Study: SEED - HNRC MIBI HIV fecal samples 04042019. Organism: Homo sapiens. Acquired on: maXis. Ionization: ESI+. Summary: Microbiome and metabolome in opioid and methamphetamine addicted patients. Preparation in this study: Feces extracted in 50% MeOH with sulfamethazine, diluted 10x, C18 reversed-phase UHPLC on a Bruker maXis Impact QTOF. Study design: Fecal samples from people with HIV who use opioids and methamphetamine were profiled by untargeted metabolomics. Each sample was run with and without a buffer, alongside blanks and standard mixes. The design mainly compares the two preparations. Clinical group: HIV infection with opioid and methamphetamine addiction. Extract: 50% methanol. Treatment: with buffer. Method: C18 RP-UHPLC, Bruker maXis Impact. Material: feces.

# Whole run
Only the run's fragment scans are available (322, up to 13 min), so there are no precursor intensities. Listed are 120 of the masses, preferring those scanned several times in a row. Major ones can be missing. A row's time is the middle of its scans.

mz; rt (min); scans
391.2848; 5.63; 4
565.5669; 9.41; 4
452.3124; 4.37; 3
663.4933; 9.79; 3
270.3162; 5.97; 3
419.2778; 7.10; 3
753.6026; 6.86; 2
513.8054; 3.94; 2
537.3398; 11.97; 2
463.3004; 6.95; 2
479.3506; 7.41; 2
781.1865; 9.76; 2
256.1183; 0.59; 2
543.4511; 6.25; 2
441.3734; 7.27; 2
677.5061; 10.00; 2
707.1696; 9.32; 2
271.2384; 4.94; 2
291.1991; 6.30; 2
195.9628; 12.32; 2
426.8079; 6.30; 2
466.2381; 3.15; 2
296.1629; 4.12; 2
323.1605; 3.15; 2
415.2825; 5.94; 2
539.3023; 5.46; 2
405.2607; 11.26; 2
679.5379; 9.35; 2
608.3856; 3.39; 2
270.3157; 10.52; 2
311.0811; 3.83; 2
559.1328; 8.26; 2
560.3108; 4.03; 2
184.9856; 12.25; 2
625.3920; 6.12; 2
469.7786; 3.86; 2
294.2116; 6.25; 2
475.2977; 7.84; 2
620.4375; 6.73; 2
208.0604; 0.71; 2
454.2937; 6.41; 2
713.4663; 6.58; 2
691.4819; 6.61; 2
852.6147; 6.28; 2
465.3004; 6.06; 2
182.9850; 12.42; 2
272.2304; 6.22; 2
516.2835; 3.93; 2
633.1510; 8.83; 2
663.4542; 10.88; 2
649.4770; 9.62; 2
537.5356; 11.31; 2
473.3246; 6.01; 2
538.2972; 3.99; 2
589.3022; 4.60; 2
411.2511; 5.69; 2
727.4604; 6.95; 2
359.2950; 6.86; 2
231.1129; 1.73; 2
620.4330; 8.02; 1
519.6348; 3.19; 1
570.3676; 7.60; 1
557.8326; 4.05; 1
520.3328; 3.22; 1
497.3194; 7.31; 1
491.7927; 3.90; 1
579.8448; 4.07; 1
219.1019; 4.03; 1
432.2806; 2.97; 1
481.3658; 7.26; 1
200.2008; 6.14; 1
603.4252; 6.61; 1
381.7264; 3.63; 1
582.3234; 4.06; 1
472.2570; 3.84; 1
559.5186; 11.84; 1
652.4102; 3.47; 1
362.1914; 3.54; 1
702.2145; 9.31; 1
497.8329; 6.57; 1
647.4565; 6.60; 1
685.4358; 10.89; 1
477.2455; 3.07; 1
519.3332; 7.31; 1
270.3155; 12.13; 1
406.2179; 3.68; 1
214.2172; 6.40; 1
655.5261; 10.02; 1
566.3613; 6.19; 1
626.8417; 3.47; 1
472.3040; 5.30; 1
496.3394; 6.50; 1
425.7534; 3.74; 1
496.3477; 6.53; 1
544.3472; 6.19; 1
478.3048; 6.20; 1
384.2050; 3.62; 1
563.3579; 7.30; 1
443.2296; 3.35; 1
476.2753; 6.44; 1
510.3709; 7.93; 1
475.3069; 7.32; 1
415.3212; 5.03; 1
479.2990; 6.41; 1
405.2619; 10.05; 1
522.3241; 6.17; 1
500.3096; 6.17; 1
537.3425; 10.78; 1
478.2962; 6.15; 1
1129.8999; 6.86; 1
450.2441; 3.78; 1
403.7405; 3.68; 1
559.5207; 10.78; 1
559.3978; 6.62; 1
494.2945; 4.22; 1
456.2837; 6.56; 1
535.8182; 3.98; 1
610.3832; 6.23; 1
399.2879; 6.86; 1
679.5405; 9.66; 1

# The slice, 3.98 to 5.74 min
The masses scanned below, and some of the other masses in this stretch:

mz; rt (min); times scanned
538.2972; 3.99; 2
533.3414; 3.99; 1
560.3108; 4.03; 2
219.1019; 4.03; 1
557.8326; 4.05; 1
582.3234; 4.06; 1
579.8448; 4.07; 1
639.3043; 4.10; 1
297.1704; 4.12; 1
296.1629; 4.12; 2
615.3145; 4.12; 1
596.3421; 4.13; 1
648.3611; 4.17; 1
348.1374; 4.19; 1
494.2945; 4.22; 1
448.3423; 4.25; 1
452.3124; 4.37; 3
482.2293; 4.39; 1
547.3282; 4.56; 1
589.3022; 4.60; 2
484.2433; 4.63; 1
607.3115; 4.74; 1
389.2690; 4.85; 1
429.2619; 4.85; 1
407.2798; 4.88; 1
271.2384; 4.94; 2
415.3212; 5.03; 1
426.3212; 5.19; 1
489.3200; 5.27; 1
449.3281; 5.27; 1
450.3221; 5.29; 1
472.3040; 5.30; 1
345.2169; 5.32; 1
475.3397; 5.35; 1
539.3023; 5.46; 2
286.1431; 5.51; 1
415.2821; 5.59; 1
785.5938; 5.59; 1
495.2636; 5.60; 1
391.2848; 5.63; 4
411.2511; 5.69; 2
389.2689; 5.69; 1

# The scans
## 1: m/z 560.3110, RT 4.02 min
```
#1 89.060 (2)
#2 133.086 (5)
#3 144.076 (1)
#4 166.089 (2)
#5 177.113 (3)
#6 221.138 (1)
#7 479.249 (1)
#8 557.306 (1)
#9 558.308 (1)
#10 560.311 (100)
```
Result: Low-mass fragments fit 133.086 C6H13O3+, 89.060 C4H9O2+. Commonly read as 133.086 (polyethylene glycol unit), 89.060 (polyethylene glycol unit), though other structures fit.

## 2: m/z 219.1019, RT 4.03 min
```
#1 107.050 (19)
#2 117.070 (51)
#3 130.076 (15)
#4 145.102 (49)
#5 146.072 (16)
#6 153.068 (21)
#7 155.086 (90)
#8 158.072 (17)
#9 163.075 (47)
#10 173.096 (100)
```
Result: C13H15O3+; most likely C13H14O3 as [M+H]+. No structure assigned.
Peak assignments: 173.096 C12H13O+ (CH2O2 lost); 163.075 C10H11O2+ (C3H4O lost); 158.072 C11H10O+•; 155.086 C12H11+ (CH2O2 + H2O lost); 146.072 C10H10O+•; 117.070 C9H9+; 107.050 C7H7O+
Ranked candidates for C13H14O3 [M+H]+: 2-(2-methyl-3-oxo-1,2-dihydroinden-5-yl)propanoic acid, CC1Cc2ccc(C(C)C(=O)O)cc2C1=O: 0.13; something else: 0.87

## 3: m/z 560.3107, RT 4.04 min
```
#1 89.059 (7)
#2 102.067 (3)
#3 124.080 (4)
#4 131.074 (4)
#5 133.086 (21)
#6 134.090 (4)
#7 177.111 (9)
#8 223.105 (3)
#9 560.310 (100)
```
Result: Low-mass fragments fit 133.086 C6H13O3+, 89.059 C4H9O2+. Commonly read as 133.086 (polyethylene glycol unit), 89.059 (polyethylene glycol unit), though other structures fit.

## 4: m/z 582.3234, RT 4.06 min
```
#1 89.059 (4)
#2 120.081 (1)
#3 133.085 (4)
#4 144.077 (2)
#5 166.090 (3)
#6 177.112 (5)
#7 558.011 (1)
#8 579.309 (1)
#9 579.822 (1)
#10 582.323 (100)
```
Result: Low-mass fragments fit 144.077 C5H10N3O2+, 120.081 C8H10N+, 89.059 C4H9O2+. Commonly read as 120.081 (phenylalanine immonium), 89.059 (polyethylene glycol unit), though other structures fit.

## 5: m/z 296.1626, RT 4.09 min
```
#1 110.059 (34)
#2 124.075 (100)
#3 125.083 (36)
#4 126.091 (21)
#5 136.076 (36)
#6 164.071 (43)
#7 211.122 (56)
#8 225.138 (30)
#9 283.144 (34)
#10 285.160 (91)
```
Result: Low-mass fragments fit 136.076 C8H10NO+. Commonly read as 136.076 (tyrosine immonium), though other structures fit.

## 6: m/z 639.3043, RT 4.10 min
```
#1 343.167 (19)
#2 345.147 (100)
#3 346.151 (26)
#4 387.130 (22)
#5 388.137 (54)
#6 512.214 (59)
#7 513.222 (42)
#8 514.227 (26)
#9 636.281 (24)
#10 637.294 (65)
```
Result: Ion formula probably C33H43N4O9+. Class: Tetrapyrroles and derivatives. This scan alone may not settle the call.
Peak assignments: 513.222 C27H33N2O8+; 512.214 C27H32N2O8+•; 388.137 C15H22N3O9+; 387.130 C18H19N4O6+; 345.147 C21H19N3O2+•; 343.167 C22H21N3O+•

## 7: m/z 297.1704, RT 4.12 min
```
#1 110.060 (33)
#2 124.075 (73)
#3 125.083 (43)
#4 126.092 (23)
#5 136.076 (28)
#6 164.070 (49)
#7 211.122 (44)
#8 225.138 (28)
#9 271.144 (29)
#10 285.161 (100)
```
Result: Low-mass fragments fit 136.076 C8H10NO+, 126.092 C7H12NO+, 124.075 C7H10NO+. Commonly read as 136.076 (tyrosine immonium), though other structures fit.

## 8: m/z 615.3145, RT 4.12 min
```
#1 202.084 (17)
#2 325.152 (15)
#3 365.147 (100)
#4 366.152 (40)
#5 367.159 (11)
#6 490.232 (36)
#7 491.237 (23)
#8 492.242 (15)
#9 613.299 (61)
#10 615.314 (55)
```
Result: [M+Na]+ of C33H44N4O6; best candidate, uncertain: Urobilinogen, CCC1=C(C)C(Cc2[nH]c(Cc3[nH]c(CC4NC(=O)C(C)=C4CC)c(C)c3CCC(=O)O)c(CCC(=O)O)c2C)NC1=O. Class: Tetrapyrroles and derivatives.
Peak assignments: 615.314 C33H44N4NaO6+ precursor; 492.242 C32H32N2O3+•; 491.237 C26H34N3NaO5+•; 367.159 C14H24N4NaO6+; 365.147 C19H22N2NaO4+; 202.084 C10H13NNaO2+
Ranked candidates for C33H44N4O6 [M+Na]+: Urobilinogen, CCC1=C(C)C(Cc2[nH]c(Cc3[nH]c(CC4NC(=O)C(C)=C4CC)c(C)c3CCC(=O)O)c(CCC(=O)O)c2C)NC1=O: 0.62; CCC1=C(C)C(Cc2[nH]c(Cc3[nH]c(CC4NC(=O)C(CC)=C4C)c(C)c3CCC(=O)O)c(CCC(=O)O)c2C)NC1=O: 0.05; something else: 0.33

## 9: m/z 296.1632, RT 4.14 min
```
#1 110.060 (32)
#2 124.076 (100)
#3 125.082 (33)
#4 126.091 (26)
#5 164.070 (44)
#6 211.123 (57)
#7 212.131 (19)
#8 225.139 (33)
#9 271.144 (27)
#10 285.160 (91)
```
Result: Low-mass fragments fit 110.060 C6H8NO+.

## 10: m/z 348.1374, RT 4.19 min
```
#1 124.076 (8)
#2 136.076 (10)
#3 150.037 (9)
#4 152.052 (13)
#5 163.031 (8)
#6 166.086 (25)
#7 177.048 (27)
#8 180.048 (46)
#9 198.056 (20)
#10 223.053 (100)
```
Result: Low-mass fragments fit 136.076 C8H10NO+, 124.076 C7H10NO+.

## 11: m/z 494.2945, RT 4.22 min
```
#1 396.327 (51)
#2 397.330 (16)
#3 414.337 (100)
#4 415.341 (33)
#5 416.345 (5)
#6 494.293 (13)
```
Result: C27H44NO5S+; most likely C27H43NO5S as [M+H]+. No structure assigned.
Peak assignments: 494.293 C27H44NO5S+ precursor; 414.337 C27H44NO2+ (SO3 lost); 396.327 C27H42NO+ (H2O4S lost)

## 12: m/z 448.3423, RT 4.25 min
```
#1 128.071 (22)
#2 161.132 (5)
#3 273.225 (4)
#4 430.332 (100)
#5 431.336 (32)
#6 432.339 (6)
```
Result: The ion is C27H46NO4+. Class: Steroids and steroid derivatives.
Peak assignments: 430.332 C27H44NO3+ (H2O lost); 161.132 C12H17+; 128.071 C6H10NO2+

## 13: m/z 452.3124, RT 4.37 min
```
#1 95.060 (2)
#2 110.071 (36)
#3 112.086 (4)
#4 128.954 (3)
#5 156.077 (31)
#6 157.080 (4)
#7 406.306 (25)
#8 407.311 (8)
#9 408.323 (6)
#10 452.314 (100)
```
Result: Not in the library, but it fragments like *NC(Cc1ncc[nH]1)C(=O)O with * = one 18:2 acyl chain offset by +34.0055 = +H2O2. So [M+H]+ of C24H41N3O5. Most simply two hydroxyls across a double bond, position undetermined. The scaffold is a hypothesis.
Peak assignments: 452.314 C24H42N3O5+ precursor; 406.306 C23H40N3O3+ (CH2O2 lost); 156.077 C6H10N3O2+; 112.086 C5H10N3+; 110.071 C5H8N3+; 95.060 C5H7N2+

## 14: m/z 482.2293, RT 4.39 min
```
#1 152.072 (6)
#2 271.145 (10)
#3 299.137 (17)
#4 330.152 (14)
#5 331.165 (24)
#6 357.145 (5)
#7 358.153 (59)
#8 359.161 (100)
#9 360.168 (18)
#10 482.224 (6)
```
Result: C26H32N3O6+; most likely C26H31N3O6 as [M+H]+. No structure assigned. Class: Tetrapyrroles and derivatives.
Peak assignments: 482.224 C26H32N3O6+ precursor; 360.168 C19H24N2O5+•; 359.161 C19H23N2O5+; 358.153 C19H22N2O5+•; 357.145 C19H21N2O5+; 331.165 C18H23N2O4+; 299.137 C14H21NO6+•; 271.145 C16H19N2O2+

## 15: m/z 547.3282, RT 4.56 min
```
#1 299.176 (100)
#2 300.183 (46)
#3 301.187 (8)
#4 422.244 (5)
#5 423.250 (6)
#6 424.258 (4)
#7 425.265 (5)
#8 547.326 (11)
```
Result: C32H43N4O4+; most likely C32H42N4O4 as [M+H]+. No structure assigned.
Peak assignments: 547.326 C32H43N4O4+ precursor; 424.258 C25H34N3O3+; 422.244 C25H32N3O3+; 300.183 C18H24N2O2+•; 299.176 C18H23N2O2+

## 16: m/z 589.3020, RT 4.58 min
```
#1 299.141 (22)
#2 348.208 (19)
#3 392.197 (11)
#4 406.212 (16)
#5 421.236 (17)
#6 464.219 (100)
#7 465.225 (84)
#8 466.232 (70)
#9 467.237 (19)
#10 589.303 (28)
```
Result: C33H41N4O6+; most likely C33H40N4O6 as [M+H]+. No structure assigned. Class: Tetrapyrroles and derivatives.
Peak assignments: 466.232 C26H32N3O5+; 465.225 C26H31N3O5+•; 464.219 C26H30N3O5+; 406.212 C24H28N3O3+; 392.197 C23H26N3O3+; 348.208 C22H26N3O+; 299.141 C20H17N3+•
Ranked candidates for C33H40N4O6 [M+H]+: CC=C1C(=CC2=NC(=Cc3[nH]c(CC4NC(=O)C(CC)=C4C)c(C)c3CCC(=O)O)C(CCC(=O)O)=C2C)NC(=O)C1C (in silico): 0.13; something else: 0.87

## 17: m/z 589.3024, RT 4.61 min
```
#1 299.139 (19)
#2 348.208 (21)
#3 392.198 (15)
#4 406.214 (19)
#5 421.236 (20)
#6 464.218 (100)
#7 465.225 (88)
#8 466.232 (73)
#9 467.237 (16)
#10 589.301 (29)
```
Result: C33H41N4O6+; most likely C33H40N4O6 as [M+H]+. No structure assigned. Class: Tetrapyrroles and derivatives.
Peak assignments: 589.301 C33H41N4O6+ precursor; 466.232 C26H32N3O5+; 465.225 C26H31N3O5+•; 464.218 C26H30N3O5+; 421.236 C27H33O4+; 406.214 C24H28N3O3+; 392.198 C23H26N3O3+; 299.139 C17H19N2O3+
Ranked candidates for C33H40N4O6 [M+H]+: CC=C1C(=CC2=NC(=Cc3[nH]c(CC4NC(=O)C(CC)=C4C)c(C)c3CCC(=O)O)C(CCC(=O)O)=C2C)NC(=O)C1C (in silico): 0.13; something else: 0.87

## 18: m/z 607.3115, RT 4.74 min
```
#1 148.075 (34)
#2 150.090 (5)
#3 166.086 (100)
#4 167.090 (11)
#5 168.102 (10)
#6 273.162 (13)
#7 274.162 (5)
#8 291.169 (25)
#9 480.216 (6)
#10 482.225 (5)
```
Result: C33H43N4O7+; most likely C33H42N4O7 as [M+H]+. No structure assigned. Class: Tetrapyrroles and derivatives.
Peak assignments: 480.216 C31H30NO4+; 291.169 C16H23N2O3+; 168.102 C9H14NO2+; 166.086 C9H12NO2+; 150.090 C9H12NO+; 148.075 C9H10NO+

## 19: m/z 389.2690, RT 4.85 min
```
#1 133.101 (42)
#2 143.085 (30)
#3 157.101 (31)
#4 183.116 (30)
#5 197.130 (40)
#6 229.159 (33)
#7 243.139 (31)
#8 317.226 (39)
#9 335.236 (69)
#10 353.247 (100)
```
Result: The ion is C24H37O4+. Class: Steroids and steroid derivatives.
Peak assignments: 353.247 C24H33O2+ (2 H2O lost); 335.236 C24H31O+ (3 H2O lost); 317.226 C24H29+; 243.139 C16H19O2+; 229.159 C16H21O+; 183.116 C14H15+; 157.101 C12H13+; 143.085 C11H11+; 133.101 C10H13+

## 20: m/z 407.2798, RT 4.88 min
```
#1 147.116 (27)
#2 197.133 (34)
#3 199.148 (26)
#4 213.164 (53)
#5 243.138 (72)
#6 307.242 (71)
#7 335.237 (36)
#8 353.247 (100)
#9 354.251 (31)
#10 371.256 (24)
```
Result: 3-alpha-7-beta-12-keto, C24H38O5, [M+H]+, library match (level 2). SMILES C(CC(=O)O)C(C)C1CCC2C3C(O)CC4CC(O)CCC4(C)C3CC(=O)C12C.
Peak assignments: 353.247 C24H33O2+ (3 H2O lost); 335.237 C24H31O+; 307.242 C23H31+; 213.164 C16H21+; 199.148 C15H19+; 197.133 C15H17+; 147.116 C11H15+

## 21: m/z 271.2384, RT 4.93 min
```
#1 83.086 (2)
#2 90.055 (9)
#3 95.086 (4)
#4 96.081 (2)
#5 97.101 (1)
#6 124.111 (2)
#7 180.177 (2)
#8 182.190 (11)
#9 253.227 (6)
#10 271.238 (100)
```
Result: Ion formula probably C15H31N2O2+.
Peak assignments: 271.238 C15H31N2O2+ precursor; 253.227 C15H29N2O+ (H2O lost); 182.190 C12H24N+ (C3H7NO2 lost); 97.101 C7H13+; 96.081 C6H10N+; 95.086 C7H11+; 90.055 C3H8NO2+; 83.086 C6H11+

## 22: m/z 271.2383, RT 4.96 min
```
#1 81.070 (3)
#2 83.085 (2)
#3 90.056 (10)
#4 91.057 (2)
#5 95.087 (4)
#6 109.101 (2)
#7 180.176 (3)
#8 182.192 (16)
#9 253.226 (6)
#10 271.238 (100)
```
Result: Ion formula probably C15H31N2O2+. This scan alone may not settle the call.

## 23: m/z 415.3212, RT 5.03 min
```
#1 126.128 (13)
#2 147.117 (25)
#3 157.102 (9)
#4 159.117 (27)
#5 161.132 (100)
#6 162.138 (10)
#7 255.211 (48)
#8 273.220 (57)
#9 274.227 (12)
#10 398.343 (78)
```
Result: C27H43O3+; most likely C27H42O3 as [M+H]+. No structure assigned.
Peak assignments: 273.220 C19H29O+; 255.211 C19H27+; 161.132 C12H17+; 159.117 C12H15+; 157.102 C12H13+; 147.117 C11H15+
Ranked candidates for C27H42O3 [M+H]+: C=C1CCC2(OC1)OC1CC3C4CCC5CC(O)CCC5(C)C4CCC3(C)C1C2C: 0.22; CC1COC23OC4CC5C6CCC7CC(O)CCC7(C)C6CCC5(C)C4C2(C)C3C1: 0.12; something else: 0.66

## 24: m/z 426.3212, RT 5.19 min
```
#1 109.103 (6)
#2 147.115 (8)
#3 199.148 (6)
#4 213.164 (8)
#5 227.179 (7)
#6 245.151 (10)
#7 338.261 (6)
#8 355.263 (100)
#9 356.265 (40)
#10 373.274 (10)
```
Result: [M+NH4]+ of C24H40O5; a weak lead is cholic acid, CC(CCC(=O)O)C1CCC2C3C(O)CC4CC(O)CCC4(C)C3CC(O)C12C or something close to it. This scan alone may not settle the call.
Peak assignments: 373.274 C24H37O3+ (2 H2O + NH3 lost); 355.263 C24H35O2+; 227.179 C17H23+; 213.164 C16H21+; 199.148 C15H19+
Ranked candidates for C24H40O5 [M+NH4]+: cholic acid, CC(CCC(=O)O)C1CCC2C3C(O)CC4CC(O)CCC4(C)C3CC(O)C12C: 0.22; avicholic acid, CC(CCC(=O)O)C1C(O)CC2C3C(O)CC4CC(O)CCC4(C)C3CCC21C: 0.07; 1,3,12-Trihydroxycholan-24-oic acid, CC(CCC(=O)O)C1CCC2C3CCC4CC(O)CC(O)C4(C)C3CC(O)C12C: 0.06; Cygnocholic acid, CC(CCC(=O)O)C1CC(O)C2C3C(O)CC4CC(O)CCC4(C)C3CCC12C: 0.04; 1beta,3alpha,7alpha-Trihydroxy-5beta-cholan-24-oic Acid, CC(CCC(=O)O)C1CCC2C3C(O)CC4CC(O)CC(O)C4(C)C3CCC12C: 0.04; something else: 0.57

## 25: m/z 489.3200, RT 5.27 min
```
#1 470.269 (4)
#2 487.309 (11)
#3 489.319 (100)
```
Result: Ion formula probably C27H46NaO6+. This scan alone may not settle the call.

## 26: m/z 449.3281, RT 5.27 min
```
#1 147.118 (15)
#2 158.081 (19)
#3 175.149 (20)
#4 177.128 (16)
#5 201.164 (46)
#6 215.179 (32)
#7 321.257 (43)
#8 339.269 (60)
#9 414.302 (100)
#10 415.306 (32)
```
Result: Ion formula probably C27H45O5+.
Peak assignments: 339.269 C24H35O+; 321.257 C24H33+; 215.179 C16H23+; 201.164 C15H21+; 177.128 C12H17O+; 175.149 C13H19+
Ranked candidates for C27H44O5 [M+H]+: CC(CCC(=O)OCC(O)CO)C1CCC2C3CC=C4CC(O)CCC4(C)C3CCC12C (in silico): 0.13; something else: 0.87

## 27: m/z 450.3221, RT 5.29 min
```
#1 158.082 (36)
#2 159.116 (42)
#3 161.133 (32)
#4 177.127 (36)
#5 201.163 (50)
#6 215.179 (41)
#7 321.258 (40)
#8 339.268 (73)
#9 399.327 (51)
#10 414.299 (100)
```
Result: Likely Glycoursodeoxycholic acid, CC(CCC(=O)NCC(=O)O)C1CCC2C3C(O)CC4CC(O)CCC4(C)C3CCC12C (C26H43NO5, [M+H]+). Class: Steroids and steroid derivatives.
Peak assignments: 414.299 C26H40NO3+ (2 H2O lost); 339.268 C24H35O+; 321.258 C24H33+; 215.179 C16H23+; 201.163 C15H21+; 177.127 C12H17O+; 161.133 C12H17+; 159.116 C12H15+; 158.082 C7H12NO3+ (piece *C(C)CCC(=O)NCC(=O)O)
Ranked candidates for C26H43NO5 [M+H]+: Glycoursodeoxycholic acid, CC(CCC(=O)NCC(=O)O)C1CCC2C3C(O)CC4CC(O)CCC4(C)C3CCC12C: 0.81; glycodeoxycholic acid, CC(CCC(=O)NCC(=O)O)C1CCC2C3CCC4CC(O)CCC4(C)C3CC(O)C12C: 0.03; something else: 0.16

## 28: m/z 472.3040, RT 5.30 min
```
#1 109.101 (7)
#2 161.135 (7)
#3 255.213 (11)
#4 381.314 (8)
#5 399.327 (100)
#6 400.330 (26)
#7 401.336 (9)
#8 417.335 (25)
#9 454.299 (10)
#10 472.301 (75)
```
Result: Comes out with scan 27, and the two masses fit one molecule, C26H43NO5, as [M+H]+ there and [M+Na]+ here. So this ion is probably C26H43NNaO5+.

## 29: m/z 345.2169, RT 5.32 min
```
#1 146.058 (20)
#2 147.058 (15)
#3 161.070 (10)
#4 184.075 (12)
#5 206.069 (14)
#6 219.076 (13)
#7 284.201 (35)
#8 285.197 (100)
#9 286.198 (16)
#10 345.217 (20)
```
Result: C20H29N2O3+; most likely C20H28N2O3 as [M+H]+. No structure assigned.
Peak assignments: 345.217 C20H29N2O3+ precursor; 285.197 C18H25N2O+ (C2H4O2 lost); 284.201 C19H26NO+ (CH3NO2 lost); 219.076 C11H11N2O3+; 206.069 C10H10N2O3+•; 184.075 C12H10NO+

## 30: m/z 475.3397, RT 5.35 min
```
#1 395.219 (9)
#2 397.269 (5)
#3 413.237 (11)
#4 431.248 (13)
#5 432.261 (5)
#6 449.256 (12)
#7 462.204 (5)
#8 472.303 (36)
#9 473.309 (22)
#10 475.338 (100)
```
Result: Ion formula probably C27H48NaO5+. Another ion of the same compound would help confirm this.

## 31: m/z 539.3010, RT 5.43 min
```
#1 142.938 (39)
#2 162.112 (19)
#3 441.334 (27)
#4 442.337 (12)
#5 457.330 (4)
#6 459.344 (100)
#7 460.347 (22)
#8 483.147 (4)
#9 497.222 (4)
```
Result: C27H48NaO7S+; most likely C27H48O7S as [M+Na]+. No structure assigned. Class: Steroids and steroid derivatives. Another ion of the same compound would help confirm this.
Peak assignments: 459.344 C27H48NaO4+ (SO3 lost); 457.330 C27H46NaO4+ (H2O3S lost); 441.334 C27H46NaO3+ (H2O4S lost)

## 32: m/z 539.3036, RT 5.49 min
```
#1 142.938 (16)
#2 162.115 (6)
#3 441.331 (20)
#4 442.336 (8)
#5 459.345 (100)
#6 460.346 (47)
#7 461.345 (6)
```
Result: Ion formula probably C27H48NaO7S+. Another ion of the same compound would help confirm this.
Peak assignments: 459.345 C27H48NaO4+ (SO3 lost)

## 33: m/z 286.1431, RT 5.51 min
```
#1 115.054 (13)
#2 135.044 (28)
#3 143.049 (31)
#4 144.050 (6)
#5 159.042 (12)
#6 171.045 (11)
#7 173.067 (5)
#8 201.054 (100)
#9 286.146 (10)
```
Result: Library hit: Piperine; C17H19NO3; [M+H]+; O=C(C=CC=Cc1ccc2c(c1)OCO2)N1CCCCC1. (Alkaloids and derivatives).
Peak assignments: 286.146 C17H20NO3+ precursor; 201.054 C12H9O3+ (piece *C(=O)C=CC=Cc1ccc2c(c1)OCO2); 171.045 C11H7O2+; 143.049 C10H7O+; 135.044 C8H7O2+; 115.054 C9H7+

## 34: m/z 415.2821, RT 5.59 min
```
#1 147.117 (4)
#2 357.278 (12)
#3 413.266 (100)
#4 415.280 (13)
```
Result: The ion is C24H40NaO4+.

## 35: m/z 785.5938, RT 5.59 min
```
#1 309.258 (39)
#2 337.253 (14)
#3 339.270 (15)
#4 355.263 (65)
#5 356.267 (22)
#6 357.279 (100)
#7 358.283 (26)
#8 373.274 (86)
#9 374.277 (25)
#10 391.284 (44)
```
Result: Ion formula probably C48H81O8+.
Peak assignments: 391.284 C24H39O4+; 373.274 C24H37O3+; 357.279 C24H37O2+; 355.263 C24H35O2+; 339.270 C24H35O+; 337.253 C24H33O+; 309.258 C23H33+

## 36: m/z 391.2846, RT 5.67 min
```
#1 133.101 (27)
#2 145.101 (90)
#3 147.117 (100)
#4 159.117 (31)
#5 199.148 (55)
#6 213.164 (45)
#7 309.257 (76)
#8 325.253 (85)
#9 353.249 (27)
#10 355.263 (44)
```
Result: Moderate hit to 12-Ketolithocholic acid, CC(CCC(=O)O)C1CCC2C3CCC4CC(O)CCC4(C)C3CC(=O)C12C; C24H38O4 as [M+H]+. The formula is firmer than the structure.
Peak assignments: 355.263 C24H35O2+ (2 H2O lost); 309.257 C23H33+; 213.164 C16H21+; 199.148 C15H19+; 159.117 C12H15+; 147.117 C11H15+; 145.101 C11H13+; 133.101 C10H13+

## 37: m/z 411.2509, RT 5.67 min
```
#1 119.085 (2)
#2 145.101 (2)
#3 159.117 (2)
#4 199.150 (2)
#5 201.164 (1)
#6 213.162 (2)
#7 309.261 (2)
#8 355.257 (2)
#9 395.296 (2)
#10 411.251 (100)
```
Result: Ion formula probably C24H36NaO4+.

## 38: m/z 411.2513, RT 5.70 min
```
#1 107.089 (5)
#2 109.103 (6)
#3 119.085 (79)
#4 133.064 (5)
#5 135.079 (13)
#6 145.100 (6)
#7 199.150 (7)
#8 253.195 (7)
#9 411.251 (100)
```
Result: Ion formula probably C24H36NaO4+. This scan alone may not settle the call.
Peak assignments: 411.251 C24H36NaO4+ precursor; 253.195 C19H25+; 133.064 C9H9O+; 119.085 C9H11+

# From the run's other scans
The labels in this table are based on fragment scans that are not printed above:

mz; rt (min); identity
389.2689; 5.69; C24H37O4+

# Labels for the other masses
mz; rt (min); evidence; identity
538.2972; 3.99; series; probably an ethoxylated polymer, in a series with steps of C2H4O
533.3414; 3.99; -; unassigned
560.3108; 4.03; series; probably an ethoxylated polymer, in a series with steps of C2H4O
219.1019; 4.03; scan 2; probably C13H14O3 [M+H]+
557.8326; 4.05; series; probably an ethoxylated polymer, in a series with steps of C2H4O
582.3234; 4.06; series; probably an ethoxylated polymer, in a series with steps of C2H4O
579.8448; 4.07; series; probably an ethoxylated polymer, in a series with steps of C2H4O
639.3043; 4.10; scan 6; tentatively C33H43N4O9+
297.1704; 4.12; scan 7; unassigned
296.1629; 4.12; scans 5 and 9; unassigned
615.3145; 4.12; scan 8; tentatively Urobilinogen, C33H44N4O6 [M+Na]+
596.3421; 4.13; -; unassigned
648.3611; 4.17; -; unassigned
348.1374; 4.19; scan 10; unassigned
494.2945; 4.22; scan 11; probably C27H43NO5S [M+H]+
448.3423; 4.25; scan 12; C27H46NO4+
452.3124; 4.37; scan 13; probably C24H41N3O5 [M+H]+
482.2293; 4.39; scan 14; probably C26H31N3O6 [M+H]+
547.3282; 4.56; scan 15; probably C32H42N4O4 [M+H]+
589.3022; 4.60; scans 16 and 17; probably C33H40N4O6 [M+H]+
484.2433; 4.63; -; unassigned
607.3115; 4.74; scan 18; probably C33H42N4O7 [M+H]+
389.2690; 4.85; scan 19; C24H37O4+
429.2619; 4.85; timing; probably [M+Na]+ of the molecule that gives 407.2798 (putatively 3-alpha-7-beta-12-keto)
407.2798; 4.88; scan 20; putatively 3-alpha-7-beta-12-keto, C24H38O5 [M+H]+
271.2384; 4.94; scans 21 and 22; tentatively C15H31N2O2+
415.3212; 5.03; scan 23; probably C27H42O3 [M+H]+
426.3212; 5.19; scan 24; tentatively cholic acid or an isomer, C24H40O5 [M+NH4]+
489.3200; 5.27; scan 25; tentatively C27H46NaO6+
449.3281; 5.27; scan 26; tentatively C27H45O5+
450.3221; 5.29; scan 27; likely Glycoursodeoxycholic acid, C26H43NO5 [M+H]+
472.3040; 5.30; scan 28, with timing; probably [M+Na]+ of the molecule that gives 450.3221 (likely Glycoursodeoxycholic acid)
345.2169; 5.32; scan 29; probably C20H28N2O3 [M+H]+
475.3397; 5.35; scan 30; tentatively C27H48NaO5+
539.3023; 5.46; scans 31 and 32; probably C27H48O7S [M+Na]+
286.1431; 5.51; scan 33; putatively Piperine, C17H19NO3 [M+H]+
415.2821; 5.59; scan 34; probably C24H40NaO4+
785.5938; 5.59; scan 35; tentatively C48H81O8+
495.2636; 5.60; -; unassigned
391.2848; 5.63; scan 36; tentatively 12-Ketolithocholic acid or an isomer, C24H38O4 [M+H]+
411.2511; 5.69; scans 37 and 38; tentatively C24H36NaO4+

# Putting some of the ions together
- At 4.88 min, 2 masses probably come from one molecule, putatively 3-alpha-7-beta-12-keto (C24H38O5): 407.2798 [M+H]+ and 429.2619 [M+Na]+.
- At 5.29 min, 2 masses probably come from one molecule, likely Glycoursodeoxycholic acid (C26H43NO5): 450.3221 [M+H]+ and 472.3040 [M+Na]+.